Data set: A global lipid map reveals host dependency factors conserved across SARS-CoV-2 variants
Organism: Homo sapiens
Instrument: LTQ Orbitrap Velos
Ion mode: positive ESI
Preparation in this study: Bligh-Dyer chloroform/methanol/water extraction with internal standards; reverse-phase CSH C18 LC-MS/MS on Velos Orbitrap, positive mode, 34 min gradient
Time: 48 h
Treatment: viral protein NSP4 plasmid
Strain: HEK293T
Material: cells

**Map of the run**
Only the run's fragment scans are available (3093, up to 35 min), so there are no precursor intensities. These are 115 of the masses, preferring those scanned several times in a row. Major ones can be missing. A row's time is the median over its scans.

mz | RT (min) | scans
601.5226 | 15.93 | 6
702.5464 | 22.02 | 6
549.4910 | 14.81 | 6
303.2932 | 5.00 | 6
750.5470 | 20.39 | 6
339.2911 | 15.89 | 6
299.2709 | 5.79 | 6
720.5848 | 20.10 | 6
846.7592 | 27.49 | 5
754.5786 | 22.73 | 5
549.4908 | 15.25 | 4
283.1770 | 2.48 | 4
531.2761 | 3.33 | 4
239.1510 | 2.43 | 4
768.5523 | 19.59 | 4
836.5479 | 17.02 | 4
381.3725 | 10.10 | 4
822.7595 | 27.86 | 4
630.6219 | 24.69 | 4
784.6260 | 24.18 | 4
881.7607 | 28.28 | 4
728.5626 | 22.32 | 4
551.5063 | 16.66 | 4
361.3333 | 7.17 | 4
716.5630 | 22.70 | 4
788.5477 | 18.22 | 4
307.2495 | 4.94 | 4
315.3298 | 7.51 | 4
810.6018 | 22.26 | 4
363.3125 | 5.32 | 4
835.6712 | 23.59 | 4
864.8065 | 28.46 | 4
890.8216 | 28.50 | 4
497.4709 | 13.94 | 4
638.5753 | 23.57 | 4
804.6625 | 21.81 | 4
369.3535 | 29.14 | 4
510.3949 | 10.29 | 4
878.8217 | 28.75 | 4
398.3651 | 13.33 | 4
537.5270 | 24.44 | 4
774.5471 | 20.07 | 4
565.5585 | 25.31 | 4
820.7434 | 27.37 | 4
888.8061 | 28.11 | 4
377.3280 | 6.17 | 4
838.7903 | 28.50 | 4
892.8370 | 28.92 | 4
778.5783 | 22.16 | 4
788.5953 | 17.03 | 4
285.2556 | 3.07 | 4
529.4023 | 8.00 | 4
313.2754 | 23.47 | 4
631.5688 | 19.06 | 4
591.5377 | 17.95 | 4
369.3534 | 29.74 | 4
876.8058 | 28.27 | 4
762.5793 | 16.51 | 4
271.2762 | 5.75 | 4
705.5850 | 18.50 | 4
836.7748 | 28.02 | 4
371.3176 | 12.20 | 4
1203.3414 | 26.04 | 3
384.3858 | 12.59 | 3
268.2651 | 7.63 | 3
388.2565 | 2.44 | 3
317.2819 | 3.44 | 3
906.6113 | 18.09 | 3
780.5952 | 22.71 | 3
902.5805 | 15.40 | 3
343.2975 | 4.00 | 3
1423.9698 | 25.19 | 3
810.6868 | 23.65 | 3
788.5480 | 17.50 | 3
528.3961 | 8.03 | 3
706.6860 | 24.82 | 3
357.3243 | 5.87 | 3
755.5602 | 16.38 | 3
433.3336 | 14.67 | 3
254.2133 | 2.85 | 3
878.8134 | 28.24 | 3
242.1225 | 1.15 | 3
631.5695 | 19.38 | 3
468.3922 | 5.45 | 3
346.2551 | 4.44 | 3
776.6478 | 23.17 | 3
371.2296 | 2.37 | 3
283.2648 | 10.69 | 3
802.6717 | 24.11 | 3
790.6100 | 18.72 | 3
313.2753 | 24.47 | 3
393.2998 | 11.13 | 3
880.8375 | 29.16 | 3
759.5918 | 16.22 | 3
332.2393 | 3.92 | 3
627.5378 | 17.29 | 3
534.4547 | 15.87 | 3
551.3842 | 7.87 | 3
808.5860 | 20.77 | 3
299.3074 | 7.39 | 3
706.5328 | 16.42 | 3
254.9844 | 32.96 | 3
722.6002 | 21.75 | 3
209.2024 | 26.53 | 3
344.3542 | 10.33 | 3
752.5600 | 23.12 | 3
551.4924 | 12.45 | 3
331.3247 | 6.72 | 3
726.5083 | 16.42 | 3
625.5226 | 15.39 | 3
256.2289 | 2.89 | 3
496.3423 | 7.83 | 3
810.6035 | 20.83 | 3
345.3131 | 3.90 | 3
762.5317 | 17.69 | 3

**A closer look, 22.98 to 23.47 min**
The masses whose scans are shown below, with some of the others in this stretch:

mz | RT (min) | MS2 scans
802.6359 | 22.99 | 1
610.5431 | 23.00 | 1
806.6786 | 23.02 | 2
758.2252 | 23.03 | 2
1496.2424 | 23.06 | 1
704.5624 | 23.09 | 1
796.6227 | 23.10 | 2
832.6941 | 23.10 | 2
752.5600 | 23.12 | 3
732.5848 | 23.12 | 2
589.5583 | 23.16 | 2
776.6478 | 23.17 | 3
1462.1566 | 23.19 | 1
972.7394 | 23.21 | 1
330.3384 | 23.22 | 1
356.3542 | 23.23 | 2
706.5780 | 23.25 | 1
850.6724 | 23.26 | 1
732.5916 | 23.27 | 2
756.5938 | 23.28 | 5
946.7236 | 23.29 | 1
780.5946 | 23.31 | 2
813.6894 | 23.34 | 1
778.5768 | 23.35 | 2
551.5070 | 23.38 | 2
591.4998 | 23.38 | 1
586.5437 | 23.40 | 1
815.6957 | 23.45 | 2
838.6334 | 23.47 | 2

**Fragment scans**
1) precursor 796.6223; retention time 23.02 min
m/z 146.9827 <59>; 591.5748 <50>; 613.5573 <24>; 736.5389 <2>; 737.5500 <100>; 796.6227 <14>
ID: Best ion formula, uncertain: C44H88NNaO7P+. (p = 0.80). Likely class: Glycerophospholipids.
Peaks:
  m/z 796.6227 C44H88NNaO7P+ (precursor)
  m/z 737.5500 C41H79NaO7P+
  m/z 591.5748 C39H75O3+
  m/z 146.9827 C2H5NaO4P+

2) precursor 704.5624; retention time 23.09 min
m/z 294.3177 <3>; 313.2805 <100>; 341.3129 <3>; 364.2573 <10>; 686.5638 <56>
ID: Best ion formula, uncertain: C39H79NO7P+. A better scan would help confirm this. Some main peaks are unassigned, so the spectrum may be mixed.

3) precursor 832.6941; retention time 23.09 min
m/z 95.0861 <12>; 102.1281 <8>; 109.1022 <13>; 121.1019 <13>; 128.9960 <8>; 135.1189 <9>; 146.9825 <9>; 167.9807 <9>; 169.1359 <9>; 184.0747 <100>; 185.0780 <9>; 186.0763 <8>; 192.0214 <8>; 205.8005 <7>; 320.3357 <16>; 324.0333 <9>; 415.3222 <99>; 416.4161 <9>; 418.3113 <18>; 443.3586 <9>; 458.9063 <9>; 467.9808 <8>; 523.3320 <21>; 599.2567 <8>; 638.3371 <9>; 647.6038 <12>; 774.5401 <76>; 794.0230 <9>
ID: Fragments with one fitting formula: 121.1019 C9H13+, 109.1022 C8H13+, 102.1281 C6H16N+, 95.0861 C7H11+.

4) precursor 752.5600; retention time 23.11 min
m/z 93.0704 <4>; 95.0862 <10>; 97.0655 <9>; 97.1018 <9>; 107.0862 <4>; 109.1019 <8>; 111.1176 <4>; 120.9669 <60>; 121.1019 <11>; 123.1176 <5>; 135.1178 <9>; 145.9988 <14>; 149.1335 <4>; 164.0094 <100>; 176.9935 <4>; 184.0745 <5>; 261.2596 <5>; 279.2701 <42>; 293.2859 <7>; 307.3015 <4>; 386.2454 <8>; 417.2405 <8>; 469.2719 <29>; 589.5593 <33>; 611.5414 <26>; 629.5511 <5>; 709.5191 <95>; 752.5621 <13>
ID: Best ion formula, uncertain: C41H80NNaO7P+. (p = 0.89). Likely class: Glycerophospholipids. A better scan would help confirm this.
Peaks:
  m/z 752.5621 C41H80NNaO7P+ (precursor)
  m/z 709.5191 C39H75NaO7P+
  m/z 629.5511 C39H74NaO4+
  m/z 611.5414 C39H72NaO3+
  m/z 589.5593 C39H73O3+
  m/z 469.2719 C23H43NaO6P+
  m/z 417.2405 C19H39NaO6P+
  m/z 386.2454 C18H38NNaO4P+
  m/z 293.2859 C20H37O+
  m/z 279.2701 C19H35O+
  m/z 261.2596 C19H33+
  m/z 164.0094 C2H8NNaO4P+
  m/z 149.1335 C11H17+
  m/z 145.9988 C2H6NNaO3P+
  m/z 135.1178 C10H15+
  m/z 123.1176 C9H15+
  m/z 121.1019 C9H13+
  m/z 109.1019 C8H13+
  m/z 97.1018 C7H13+
  m/z 97.0655 C6H9O+
  m/z 95.0862 C7H11+

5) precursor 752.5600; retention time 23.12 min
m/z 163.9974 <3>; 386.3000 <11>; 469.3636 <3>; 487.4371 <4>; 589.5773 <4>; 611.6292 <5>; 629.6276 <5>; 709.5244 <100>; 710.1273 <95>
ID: Best ion formula, uncertain: C41H80NNaO7P+. A better scan would help confirm this. Some main peaks are unassigned, so the spectrum may be mixed.

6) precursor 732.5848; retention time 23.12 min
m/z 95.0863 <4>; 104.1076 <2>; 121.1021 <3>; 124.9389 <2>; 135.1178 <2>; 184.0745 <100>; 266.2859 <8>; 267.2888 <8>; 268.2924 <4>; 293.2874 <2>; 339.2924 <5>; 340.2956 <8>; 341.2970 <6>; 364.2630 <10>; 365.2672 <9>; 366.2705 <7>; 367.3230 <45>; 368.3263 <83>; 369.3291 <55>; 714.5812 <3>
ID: Best ion formula, uncertain: C41H81NO7P+. What was isolated is the M+2 isotope of that ion. (p = 0.81)

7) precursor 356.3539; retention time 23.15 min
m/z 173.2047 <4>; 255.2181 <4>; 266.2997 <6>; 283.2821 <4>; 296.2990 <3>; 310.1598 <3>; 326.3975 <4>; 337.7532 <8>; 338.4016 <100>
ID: Best ion formula, uncertain: C22H46NO2+. Some main peaks are unassigned, so the spectrum may be mixed.

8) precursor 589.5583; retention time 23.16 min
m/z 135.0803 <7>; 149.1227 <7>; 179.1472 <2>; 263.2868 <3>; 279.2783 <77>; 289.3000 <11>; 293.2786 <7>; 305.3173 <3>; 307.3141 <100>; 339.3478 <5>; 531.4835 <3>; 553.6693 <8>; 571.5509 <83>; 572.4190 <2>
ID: Best ion formula, uncertain: C39H73O3+. A better scan would help confirm this. Some main peaks are unassigned, so the spectrum may be mixed.

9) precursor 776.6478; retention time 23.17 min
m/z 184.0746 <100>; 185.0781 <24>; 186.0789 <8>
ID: Likely the lipid PC O-36:1 (C44H88NO7P, [M+H]+). What was isolated is the M+2 isotope of that ion. (p = 0.78)

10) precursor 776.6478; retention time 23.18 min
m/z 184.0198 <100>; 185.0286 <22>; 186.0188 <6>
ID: Best ion formula, uncertain: C44H89NO7P+. What was isolated is the M+2 isotope of that ion.

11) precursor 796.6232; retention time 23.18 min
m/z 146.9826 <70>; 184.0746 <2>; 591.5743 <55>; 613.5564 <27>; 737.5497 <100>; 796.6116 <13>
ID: Best ion formula, uncertain: C44H88NNaO7P+. (p = 0.80). Likely class: Glycerophospholipids.
Peaks:
  m/z 737.5497 C41H79NaO7P+
  m/z 613.5564 C39H74NaO3+
  m/z 591.5743 C39H75O3+
  m/z 146.9826 C2H5NaO4P+

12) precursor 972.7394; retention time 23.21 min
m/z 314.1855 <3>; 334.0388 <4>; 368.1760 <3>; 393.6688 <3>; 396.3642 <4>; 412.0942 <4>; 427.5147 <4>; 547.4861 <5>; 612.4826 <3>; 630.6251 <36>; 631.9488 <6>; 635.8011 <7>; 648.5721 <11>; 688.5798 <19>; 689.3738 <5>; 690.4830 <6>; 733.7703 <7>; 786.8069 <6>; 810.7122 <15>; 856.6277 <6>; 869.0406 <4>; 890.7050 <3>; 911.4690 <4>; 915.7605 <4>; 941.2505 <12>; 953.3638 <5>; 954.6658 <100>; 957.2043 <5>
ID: Best ion formula, uncertain: C54H102NO13+.

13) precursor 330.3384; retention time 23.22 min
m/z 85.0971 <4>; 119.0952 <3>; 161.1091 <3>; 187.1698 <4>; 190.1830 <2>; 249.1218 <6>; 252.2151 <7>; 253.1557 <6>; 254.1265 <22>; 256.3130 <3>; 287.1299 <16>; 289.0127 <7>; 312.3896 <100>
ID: Best ion formula, uncertain: C20H44NO2+. Some main peaks are unassigned, so the spectrum may be mixed.

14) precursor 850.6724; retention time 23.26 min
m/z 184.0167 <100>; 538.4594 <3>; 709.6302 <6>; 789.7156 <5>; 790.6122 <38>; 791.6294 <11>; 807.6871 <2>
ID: A weak lead: PC 42:3, C50H94NO8P, [M+H-H2O]+. A better scan would help confirm this. (p = 0.68).
Peaks:
  m/z 709.6302 C44H86O4P+
  m/z 184.0167 C7H7NO3P+

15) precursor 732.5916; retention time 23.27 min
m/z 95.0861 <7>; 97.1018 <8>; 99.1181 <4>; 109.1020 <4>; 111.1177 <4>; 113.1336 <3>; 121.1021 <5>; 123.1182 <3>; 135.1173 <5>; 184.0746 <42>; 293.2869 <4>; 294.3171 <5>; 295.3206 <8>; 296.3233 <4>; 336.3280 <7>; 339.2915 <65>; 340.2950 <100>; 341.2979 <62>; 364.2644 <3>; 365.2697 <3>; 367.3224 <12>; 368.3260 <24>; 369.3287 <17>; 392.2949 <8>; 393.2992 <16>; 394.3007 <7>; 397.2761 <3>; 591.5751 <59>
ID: Best ion formula, uncertain: C41H83NO7P+. (p = 0.81). Likely class: Glycerophospholipids.
Peaks:
  m/z 591.5751 C39H75O3+
  m/z 392.2949 C20H43NO4P+
  m/z 367.3224 C23H43O3+
  m/z 339.2915 C21H39O3+
  m/z 336.3280 C22H42NO+
  m/z 294.3171 C20H40N+
  m/z 184.0746 C5H15NO4P+
  m/z 135.1173 C10H15+
  m/z 121.1021 C9H13+
  m/z 111.1177 C8H15+
  m/z 109.1020 C8H13+
  m/z 97.1018 C7H13+
  m/z 95.0861 C7H11+

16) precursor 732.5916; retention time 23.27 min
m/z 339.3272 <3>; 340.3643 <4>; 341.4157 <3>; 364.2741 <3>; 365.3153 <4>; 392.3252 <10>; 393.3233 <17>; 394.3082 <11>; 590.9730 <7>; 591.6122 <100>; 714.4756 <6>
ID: Best ion formula, uncertain: C41H83NO7P+. (p = 0.79). Likely class: Glycerophospholipids. A better scan would help confirm this.
Peaks:
  m/z 591.6122 C40H79O2+

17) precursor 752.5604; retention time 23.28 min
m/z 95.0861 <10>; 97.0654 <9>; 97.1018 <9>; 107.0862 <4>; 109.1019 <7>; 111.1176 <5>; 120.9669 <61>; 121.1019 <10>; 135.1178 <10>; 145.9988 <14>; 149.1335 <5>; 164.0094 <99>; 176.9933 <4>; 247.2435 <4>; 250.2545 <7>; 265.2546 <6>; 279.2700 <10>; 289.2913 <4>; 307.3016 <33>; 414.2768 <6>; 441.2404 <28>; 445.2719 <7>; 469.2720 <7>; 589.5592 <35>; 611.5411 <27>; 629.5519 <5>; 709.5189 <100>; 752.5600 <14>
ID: C41H80NNaO7P+; most likely C41H80NO7P as [M+Na]+. No structure assigned. (p = 0.79). Likely class: Glycerophospholipids. A better scan would help confirm this.
Peaks:
  m/z 752.5600 C41H80NNaO7P+ (precursor)
  m/z 709.5189 C39H75NaO7P+
  m/z 629.5519 C39H74NaO4+
  m/z 611.5411 C39H72NaO3+
  m/z 589.5592 C39H73O3+
  m/z 469.2720 C23H43NaO6P+
  m/z 445.2719 C21H43NaO6P+
  m/z 441.2404 C21H39NaO6P+
  m/z 414.2768 C20H42NNaO4P+
  m/z 307.3016 C21H39O+
  m/z 289.2913 C21H37+
  m/z 279.2700 C19H35O+
  m/z 265.2546 C18H33O+
  m/z 250.2545 C17H32N+
  m/z 164.0094 C2H8NNaO4P+
  m/z 149.1335 C11H17+
  m/z 145.9988 C2H6NNaO3P+
  m/z 135.1178 C10H15+
  m/z 121.1019 C9H13+
  m/z 111.1176 C8H15+
  m/z 109.1019 C8H13+
  m/z 107.0862 C8H11+
  m/z 97.1018 C7H13+
  m/z 97.0654 C6H9O+
  m/z 95.0861 C7H11+

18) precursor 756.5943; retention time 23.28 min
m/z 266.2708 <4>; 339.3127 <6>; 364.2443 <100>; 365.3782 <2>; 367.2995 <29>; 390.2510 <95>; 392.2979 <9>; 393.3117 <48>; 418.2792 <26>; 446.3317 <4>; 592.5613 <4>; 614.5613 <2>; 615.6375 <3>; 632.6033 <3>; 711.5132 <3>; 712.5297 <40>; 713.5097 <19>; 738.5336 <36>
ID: Best ion formula, uncertain: C43H83NO7P+. A better scan would help confirm this.

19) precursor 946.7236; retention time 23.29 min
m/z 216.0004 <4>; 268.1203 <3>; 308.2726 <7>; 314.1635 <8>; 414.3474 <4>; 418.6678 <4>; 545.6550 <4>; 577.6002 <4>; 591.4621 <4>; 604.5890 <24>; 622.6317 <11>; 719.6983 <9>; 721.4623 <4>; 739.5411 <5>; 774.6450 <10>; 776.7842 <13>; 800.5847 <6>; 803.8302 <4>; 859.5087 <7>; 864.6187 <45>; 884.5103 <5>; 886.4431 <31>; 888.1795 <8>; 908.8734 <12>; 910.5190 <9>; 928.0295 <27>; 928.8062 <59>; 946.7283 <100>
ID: Best ion formula, uncertain: C52H100NO13+. A better scan would help confirm this. Some main peaks are unassigned, so the spectrum may be mixed.

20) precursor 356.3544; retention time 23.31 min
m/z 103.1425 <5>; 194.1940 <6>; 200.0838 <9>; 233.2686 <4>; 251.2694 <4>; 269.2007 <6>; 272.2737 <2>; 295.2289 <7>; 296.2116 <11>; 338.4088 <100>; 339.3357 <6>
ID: Best ion formula, uncertain: C22H46NO2+. Some main peaks are unassigned, so the spectrum may be mixed.

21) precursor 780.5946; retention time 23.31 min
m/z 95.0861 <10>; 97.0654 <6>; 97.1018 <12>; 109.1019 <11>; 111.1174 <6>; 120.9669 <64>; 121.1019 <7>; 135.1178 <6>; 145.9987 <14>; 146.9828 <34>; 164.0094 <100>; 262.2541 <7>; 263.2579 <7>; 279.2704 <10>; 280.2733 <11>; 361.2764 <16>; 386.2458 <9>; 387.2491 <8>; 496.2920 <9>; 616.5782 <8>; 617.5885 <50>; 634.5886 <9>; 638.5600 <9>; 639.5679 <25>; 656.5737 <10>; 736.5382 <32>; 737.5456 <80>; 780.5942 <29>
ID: Best ion formula, uncertain: C45H83NO7P+. A better scan would help confirm this.

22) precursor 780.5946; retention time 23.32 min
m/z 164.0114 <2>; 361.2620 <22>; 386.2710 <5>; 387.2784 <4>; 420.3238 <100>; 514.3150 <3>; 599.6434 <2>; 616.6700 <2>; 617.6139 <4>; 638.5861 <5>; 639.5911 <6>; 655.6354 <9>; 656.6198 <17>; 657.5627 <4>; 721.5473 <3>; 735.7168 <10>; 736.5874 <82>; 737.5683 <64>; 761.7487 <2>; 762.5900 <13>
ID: Best ion formula, uncertain: C45H83NO7P+.

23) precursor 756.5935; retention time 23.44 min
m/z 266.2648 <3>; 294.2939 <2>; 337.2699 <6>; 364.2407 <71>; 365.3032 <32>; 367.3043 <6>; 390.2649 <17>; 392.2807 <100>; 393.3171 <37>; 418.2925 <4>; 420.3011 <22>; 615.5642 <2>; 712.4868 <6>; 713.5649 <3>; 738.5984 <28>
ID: Best ion formula, uncertain: C43H83NO7P+. (p = 0.77). Likely class: Glycerophospholipids.
Peaks:
  m/z 393.3171 C28H41O+
  m/z 392.2807 C23H38NO4+

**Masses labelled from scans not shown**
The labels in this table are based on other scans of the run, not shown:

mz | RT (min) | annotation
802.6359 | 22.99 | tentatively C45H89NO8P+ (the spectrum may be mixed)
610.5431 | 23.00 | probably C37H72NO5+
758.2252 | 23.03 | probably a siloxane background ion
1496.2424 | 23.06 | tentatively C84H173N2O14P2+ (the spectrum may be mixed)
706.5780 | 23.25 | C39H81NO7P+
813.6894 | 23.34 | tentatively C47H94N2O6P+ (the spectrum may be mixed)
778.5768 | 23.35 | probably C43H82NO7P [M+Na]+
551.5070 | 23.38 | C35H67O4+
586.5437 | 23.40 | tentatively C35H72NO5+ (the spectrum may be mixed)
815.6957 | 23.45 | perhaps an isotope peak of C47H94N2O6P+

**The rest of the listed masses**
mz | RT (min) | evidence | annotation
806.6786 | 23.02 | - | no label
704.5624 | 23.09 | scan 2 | tentatively C39H79NO7P+ (the spectrum may be mixed)
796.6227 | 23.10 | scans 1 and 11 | tentatively C44H88NNaO7P+
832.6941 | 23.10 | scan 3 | no label
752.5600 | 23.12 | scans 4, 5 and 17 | probably C41H80NO7P [M+Na]+
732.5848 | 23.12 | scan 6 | perhaps an isotope peak of C41H81NO7P+
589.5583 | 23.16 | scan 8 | tentatively C39H73O3+ (the spectrum may be mixed)
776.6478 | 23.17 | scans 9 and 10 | perhaps an isotope peak of C44H89NO7P+
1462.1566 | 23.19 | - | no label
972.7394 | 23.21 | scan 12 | tentatively C54H102NO13+
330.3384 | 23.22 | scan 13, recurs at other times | tentatively C20H44NO2+ (the spectrum may be mixed) (perhaps background, or a peak's tail)
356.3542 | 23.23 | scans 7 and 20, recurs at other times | tentatively C22H46NO2+ (the spectrum may be mixed) (perhaps background, or a peak's tail)
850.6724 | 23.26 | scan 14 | tentatively PC 42:3, C50H94NO8P [M+H-H2O]+
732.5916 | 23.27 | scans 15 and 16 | tentatively C41H83NO7P+
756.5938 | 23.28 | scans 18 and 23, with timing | probably [M+H]+ of the molecule that gives 778.5768 (C43H82NO7P)
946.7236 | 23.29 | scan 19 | tentatively C52H100NO13+ (the spectrum may be mixed)
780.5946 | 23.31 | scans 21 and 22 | tentatively C45H83NO7P+
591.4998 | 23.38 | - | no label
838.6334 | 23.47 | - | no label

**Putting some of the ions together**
- At 23.35 min, 2 masses probably come from one molecule, C43H82NO7P: 778.5768 [M+Na]+ and 756.5938 [M+H]+.